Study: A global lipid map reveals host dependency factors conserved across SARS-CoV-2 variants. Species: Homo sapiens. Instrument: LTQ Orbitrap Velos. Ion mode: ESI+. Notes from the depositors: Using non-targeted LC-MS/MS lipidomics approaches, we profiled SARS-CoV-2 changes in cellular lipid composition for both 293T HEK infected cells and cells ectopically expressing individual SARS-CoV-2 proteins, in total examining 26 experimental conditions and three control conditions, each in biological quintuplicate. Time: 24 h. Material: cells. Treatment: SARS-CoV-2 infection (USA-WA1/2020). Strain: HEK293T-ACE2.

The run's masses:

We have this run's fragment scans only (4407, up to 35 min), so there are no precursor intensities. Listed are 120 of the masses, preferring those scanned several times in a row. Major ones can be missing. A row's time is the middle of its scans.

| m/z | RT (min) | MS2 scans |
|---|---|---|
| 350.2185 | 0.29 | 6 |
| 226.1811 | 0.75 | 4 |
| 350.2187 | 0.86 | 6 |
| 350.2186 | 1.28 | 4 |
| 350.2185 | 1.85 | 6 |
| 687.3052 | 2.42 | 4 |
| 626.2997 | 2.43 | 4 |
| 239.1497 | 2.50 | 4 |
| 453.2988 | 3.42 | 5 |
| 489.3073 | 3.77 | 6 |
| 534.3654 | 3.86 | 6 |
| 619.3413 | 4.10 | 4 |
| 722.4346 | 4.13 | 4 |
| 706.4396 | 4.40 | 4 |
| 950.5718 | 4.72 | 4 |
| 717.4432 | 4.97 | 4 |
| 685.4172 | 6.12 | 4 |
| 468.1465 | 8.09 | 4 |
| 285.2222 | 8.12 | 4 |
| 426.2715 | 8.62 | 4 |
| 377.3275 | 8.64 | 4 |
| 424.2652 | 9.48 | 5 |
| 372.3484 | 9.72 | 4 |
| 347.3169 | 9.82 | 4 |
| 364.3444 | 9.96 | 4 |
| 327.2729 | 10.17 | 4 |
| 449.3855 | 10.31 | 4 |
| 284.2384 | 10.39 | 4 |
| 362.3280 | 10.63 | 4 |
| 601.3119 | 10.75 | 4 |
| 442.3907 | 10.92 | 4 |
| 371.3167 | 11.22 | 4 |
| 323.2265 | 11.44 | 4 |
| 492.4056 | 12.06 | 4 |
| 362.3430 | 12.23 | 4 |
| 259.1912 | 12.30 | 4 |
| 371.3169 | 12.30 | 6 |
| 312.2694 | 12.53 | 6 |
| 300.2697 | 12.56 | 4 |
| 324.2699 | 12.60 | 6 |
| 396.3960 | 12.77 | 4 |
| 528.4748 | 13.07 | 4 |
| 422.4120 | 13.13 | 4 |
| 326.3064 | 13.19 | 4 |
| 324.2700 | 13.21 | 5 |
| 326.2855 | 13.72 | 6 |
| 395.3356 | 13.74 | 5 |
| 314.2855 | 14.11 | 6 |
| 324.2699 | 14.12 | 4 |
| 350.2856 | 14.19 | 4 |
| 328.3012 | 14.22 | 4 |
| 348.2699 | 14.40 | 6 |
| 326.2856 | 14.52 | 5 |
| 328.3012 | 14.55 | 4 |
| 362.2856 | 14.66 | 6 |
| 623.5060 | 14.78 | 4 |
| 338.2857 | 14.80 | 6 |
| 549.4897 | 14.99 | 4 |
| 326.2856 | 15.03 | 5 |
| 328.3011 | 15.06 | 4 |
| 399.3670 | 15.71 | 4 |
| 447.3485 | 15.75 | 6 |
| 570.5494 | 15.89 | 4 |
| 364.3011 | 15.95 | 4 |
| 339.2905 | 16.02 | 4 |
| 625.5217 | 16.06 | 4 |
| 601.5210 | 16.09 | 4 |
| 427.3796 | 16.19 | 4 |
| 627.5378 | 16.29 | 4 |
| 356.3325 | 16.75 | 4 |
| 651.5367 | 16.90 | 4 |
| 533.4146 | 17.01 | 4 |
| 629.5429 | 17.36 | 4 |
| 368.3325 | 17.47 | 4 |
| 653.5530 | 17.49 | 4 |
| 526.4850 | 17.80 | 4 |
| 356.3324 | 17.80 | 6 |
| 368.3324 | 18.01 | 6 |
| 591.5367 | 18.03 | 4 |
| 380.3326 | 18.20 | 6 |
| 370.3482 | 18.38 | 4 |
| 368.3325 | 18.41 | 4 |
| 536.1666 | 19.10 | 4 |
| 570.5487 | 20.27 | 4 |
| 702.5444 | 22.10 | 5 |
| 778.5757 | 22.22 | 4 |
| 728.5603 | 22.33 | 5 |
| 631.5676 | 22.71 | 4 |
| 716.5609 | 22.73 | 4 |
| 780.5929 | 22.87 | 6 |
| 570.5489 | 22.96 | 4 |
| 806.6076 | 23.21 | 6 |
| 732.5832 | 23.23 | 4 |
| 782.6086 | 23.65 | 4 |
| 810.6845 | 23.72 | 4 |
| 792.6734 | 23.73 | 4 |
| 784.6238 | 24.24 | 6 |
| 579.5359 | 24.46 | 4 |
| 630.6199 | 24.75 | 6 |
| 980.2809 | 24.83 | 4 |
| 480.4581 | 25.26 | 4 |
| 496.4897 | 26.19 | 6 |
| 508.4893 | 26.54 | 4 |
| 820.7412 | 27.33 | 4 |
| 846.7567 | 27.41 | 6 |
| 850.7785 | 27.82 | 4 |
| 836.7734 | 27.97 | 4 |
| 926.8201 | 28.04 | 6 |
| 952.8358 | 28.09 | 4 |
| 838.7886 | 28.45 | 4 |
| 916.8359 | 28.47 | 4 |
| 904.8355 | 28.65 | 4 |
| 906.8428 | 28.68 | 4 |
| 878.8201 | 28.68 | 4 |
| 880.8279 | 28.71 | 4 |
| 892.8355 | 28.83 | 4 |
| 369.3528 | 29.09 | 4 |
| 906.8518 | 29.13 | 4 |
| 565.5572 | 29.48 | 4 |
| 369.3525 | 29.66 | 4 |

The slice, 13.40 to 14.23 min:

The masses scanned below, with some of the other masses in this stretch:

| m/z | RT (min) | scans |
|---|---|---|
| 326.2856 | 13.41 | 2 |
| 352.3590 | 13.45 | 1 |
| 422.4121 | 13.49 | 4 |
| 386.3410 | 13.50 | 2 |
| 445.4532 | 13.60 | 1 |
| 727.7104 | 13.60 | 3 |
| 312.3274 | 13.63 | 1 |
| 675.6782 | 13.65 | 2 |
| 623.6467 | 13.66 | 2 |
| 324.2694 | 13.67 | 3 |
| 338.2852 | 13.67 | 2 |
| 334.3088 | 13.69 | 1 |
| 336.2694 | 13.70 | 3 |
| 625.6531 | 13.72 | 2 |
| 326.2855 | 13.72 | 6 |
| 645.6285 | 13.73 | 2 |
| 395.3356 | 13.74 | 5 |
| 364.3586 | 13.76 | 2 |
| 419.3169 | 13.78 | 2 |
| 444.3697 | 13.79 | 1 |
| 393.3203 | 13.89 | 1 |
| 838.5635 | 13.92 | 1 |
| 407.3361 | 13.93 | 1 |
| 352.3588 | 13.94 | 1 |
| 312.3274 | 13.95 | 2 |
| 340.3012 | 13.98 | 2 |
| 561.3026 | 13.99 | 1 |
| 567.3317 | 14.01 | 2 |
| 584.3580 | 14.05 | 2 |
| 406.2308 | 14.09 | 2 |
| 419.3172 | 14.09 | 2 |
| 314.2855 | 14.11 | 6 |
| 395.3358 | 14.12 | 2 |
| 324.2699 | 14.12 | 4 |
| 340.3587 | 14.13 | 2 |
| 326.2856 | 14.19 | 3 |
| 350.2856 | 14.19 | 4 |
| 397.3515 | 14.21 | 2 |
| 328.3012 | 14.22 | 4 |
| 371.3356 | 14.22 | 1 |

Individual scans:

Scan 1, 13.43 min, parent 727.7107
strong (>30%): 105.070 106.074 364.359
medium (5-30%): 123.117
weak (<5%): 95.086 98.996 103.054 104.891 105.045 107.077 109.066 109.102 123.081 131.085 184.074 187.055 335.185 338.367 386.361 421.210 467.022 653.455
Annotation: Possibly a dimer of the ion at 364.359. By mass alone: 123.117 C9H15+, 105.070 C8H9+. Ranked ion formulas (unconfirmed): C48H91N2O2+, score 0.30. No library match.

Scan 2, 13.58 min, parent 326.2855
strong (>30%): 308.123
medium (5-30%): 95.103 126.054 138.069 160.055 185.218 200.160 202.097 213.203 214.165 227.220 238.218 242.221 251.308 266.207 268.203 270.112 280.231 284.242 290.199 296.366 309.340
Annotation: Tentative composition C23H36N+. This scan alone may not settle the call. Much of the strong signal is not assigned to this ion.

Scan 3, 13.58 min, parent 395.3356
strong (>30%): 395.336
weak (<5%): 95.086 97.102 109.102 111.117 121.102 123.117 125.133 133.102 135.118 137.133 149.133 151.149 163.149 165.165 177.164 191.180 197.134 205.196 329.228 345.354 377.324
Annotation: Tentative composition C25H47OS+. Estimated probability 0.53.
Fragment ions:
395.336 precursor
377.324 C25H45S+ (loss of H2O)
345.354 C25H45+ (loss of H2OS)
205.196 C15H25+
191.180 C14H23+
177.164 C13H21+
165.165 C12H21+
163.149 C12H19+
151.149 C11H19+
149.133 C11H17+
137.133 C10H17+
135.118 C10H15+
133.102 C10H13+
125.133 C9H17+
123.117 C9H15+
121.102 C9H13+
111.117 C8H15+
109.102 C8H13+
97.102 C7H13+
95.086 C7H11+

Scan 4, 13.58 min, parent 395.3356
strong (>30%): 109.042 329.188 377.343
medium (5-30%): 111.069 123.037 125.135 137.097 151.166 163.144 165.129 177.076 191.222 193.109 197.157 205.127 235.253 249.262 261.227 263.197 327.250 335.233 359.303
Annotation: By mass alone: 165.129 C11H17O+, 163.144 C7H19N2O2+. No formula scored well. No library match.

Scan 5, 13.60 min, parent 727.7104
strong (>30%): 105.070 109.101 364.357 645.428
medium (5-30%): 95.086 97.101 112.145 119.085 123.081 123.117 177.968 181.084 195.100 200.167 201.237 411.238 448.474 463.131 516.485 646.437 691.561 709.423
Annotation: Possibly a dimer of the ion at 364.357. By mass alone: 123.117 C9H15+, 123.081 C8H11O+, 109.101 C8H13+, 105.070 C8H9+, 97.101 C7H13+, 95.086 C7H11+. Ranked ion formulas (unconfirmed): C48H91N2O2+, score 0.20. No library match.

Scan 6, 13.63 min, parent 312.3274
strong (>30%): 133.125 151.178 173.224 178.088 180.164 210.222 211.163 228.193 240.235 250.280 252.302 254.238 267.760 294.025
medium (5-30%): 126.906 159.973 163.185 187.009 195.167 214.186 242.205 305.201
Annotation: Tentative composition C20H42NO+. This scan alone may not settle the call. Much of the strong signal is not assigned to this ion.

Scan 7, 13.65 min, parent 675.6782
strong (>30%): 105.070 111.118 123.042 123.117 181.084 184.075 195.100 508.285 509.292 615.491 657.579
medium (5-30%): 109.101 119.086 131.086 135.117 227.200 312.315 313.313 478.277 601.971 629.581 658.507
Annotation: By mass alone: 135.117 C10H15+, 131.086 C10H11+, 123.117 C9H15+, 119.086 C9H11+, 111.118 C8H15+, 109.101 C8H13+, 105.070 C8H9+. No formula scored well. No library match.

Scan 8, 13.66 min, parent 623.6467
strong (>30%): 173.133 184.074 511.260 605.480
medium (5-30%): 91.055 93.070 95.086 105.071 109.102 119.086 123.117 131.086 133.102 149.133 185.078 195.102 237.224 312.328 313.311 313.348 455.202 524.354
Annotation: By mass alone: 173.133 C13H17+, 149.133 C11H17+, 133.102 C10H13+, 131.086 C10H11+, 123.117 C9H15+, 119.086 C9H11+, 109.102 C8H13+, 105.071 C8H9+, 95.086 C7H11+, 93.070 C7H9+, 91.055 C7H7+. Possible markers: 91.055 (benzyl or tropylium). No formula scored well. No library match.

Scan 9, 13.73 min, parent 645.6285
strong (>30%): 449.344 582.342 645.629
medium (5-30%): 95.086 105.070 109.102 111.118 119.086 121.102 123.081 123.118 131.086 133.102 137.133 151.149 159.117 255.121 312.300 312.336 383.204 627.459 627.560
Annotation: By mass alone: 159.117 C12H15+, 151.149 C11H19+, 137.133 C10H17+, 133.102 C10H13+, 131.086 C10H11+, 123.118 C9H15+, 123.081 C8H11O+, 121.102 C9H13+, 119.086 C9H11+, 111.118 C8H15+, 109.102 C8H13+, 105.070 C8H9+, 95.086 C7H11+. No formula scored well. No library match.

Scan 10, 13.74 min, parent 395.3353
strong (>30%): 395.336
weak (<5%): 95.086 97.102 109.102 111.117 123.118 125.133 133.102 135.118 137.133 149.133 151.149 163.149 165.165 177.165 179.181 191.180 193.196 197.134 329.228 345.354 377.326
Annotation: Tentative composition C25H47OS+. Estimated probability 0.53.
Fragment ions:
395.336 precursor
377.326 C25H45S+ (loss of H2O)
345.354 C25H45+ (loss of H2OS)
193.196 C14H25+
191.180 C14H23+
179.181 C13H23+
177.165 C13H21+
165.165 C12H21+
163.149 C12H19+
151.149 C11H19+
149.133 C11H17+
137.133 C10H17+
135.118 C10H15+
133.102 C10H13+
125.133 C9H17+
123.118 C9H15+
111.117 C8H15+
109.102 C8H13+
97.102 C7H13+
95.086 C7H11+

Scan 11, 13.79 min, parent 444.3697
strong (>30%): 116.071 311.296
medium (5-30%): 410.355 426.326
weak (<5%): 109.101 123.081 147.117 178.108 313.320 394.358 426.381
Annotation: C25H50NO5+; most likely C25H49NO5 as [M+H]+. No structure assigned. Estimated probability 0.94.
Fragment ions:
311.296 C20H39O2+
178.108 C7H16NO4+
116.071 C5H10NO2+

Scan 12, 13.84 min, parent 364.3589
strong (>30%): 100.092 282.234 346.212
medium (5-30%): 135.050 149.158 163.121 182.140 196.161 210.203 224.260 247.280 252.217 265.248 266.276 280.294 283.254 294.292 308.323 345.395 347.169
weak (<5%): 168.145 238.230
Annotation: The ion is C24H46NO+. This scan alone may not settle the call. Much of the strong signal is not assigned to this ion.

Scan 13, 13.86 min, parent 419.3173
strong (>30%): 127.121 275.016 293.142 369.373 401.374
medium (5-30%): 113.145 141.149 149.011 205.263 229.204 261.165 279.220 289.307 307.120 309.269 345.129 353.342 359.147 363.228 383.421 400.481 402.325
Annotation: The ion is C26H43O4+. This scan alone may not settle the call. Much of the strong signal is not assigned to this ion.

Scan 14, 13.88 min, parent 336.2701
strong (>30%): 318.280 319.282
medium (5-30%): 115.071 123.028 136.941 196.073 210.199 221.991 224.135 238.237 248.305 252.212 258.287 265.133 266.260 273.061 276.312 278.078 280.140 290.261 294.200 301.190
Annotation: Tentative composition C24H34N+. This scan alone may not settle the call. Much of the strong signal is not assigned to this ion.

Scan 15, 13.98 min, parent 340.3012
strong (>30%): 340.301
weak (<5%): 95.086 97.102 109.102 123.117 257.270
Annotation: Tentative composition C24H38N+. This scan alone may not settle the call. Estimated probability 0.72.
Fragment ions:
340.301 precursor
123.117 C9H15+
109.102 C8H13+
97.102 C7H13+
95.086 C7H11+

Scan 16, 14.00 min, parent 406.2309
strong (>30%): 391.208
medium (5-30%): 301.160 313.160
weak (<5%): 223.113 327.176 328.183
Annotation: Ranked ion formulas (unconfirmed): C27H33ClN+, score 0.15. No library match.

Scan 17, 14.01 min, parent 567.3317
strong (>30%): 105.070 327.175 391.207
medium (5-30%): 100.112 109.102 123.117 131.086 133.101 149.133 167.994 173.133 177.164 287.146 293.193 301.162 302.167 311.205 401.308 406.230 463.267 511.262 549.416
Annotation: Tentative composition C29H52KO8+. This ion alone may not settle the call.

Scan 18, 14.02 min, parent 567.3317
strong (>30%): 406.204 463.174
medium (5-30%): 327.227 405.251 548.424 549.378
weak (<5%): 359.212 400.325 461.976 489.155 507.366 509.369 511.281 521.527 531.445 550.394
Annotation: Tentative composition C29H52KO8+. This ion alone may not settle the call. Much of the strong signal is not assigned to this ion.

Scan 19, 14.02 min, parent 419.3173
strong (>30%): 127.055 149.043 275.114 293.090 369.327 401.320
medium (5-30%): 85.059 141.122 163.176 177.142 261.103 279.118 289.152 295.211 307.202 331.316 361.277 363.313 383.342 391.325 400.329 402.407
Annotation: The ion is C26H43O4+. This scan alone may not settle the call. Much of the strong signal is not assigned to this ion.

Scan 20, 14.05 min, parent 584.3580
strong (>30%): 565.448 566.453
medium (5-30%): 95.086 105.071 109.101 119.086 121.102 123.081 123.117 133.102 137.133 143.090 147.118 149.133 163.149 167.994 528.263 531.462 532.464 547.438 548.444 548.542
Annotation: By mass alone: 163.149 C12H19+, 149.133 C11H17+, 147.118 C11H15+, 137.133 C10H17+, 123.117 C9H15+, 123.081 C8H11O+, 121.102 C9H13+, 119.086 C9H11+, 109.101 C8H13+, 105.071 C8H9+, 95.086 C7H11+. No formula scored well. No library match.

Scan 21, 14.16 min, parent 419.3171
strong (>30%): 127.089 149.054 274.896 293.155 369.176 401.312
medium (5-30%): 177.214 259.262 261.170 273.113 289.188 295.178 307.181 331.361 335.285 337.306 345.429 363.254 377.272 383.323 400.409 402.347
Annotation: Tentative composition C26H43O4+. Much of the strong signal is not assigned to this ion.

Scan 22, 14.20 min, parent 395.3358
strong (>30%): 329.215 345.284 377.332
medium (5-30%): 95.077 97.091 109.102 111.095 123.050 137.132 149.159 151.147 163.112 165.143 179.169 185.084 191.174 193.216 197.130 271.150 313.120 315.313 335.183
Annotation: By mass alone: 137.132 C10H17+, 109.102 C8H13+. No formula scored well. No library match.

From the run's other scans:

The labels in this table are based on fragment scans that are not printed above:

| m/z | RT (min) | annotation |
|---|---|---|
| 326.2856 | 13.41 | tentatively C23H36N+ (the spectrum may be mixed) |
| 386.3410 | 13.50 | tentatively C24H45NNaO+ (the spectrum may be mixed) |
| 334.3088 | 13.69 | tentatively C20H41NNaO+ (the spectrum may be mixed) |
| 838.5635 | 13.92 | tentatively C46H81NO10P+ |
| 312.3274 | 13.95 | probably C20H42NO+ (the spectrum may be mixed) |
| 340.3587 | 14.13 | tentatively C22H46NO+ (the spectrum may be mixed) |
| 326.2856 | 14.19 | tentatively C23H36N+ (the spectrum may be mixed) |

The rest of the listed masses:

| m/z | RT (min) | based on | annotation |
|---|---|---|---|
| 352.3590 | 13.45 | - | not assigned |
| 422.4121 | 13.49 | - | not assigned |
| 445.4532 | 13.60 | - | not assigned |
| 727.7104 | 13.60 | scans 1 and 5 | not assigned |
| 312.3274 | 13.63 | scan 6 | tentatively C20H42NO+ (the spectrum may be mixed) |
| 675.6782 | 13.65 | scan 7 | not assigned |
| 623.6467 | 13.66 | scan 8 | not assigned |
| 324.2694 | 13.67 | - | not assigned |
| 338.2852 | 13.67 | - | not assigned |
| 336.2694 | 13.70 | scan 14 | tentatively C24H34N+ (the spectrum may be mixed) |
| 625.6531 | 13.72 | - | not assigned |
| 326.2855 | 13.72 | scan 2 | tentatively C23H36N+ (the spectrum may be mixed) |
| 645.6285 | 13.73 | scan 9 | not assigned |
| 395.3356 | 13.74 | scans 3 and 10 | tentatively C25H47OS+ |
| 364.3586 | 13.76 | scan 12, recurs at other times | probably C24H46NO+ (the spectrum may be mixed) (perhaps background, or a peak's tail) |
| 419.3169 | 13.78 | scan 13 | probably C26H43O4+ (the spectrum may be mixed) |
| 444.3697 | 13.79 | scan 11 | probably C25H49NO5 [M+H]+ |
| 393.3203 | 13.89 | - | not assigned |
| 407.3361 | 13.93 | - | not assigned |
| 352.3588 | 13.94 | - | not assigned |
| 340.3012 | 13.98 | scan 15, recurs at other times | tentatively C24H38N+ (perhaps background, or a peak's tail) |
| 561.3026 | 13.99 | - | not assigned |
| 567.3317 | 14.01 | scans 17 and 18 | tentatively C29H52KO8+ |
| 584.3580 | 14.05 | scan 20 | not assigned |
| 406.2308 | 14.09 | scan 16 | not assigned |
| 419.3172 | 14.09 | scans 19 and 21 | probably C26H43O4+ (the spectrum may be mixed) |
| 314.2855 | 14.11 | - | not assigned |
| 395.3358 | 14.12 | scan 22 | not assigned |
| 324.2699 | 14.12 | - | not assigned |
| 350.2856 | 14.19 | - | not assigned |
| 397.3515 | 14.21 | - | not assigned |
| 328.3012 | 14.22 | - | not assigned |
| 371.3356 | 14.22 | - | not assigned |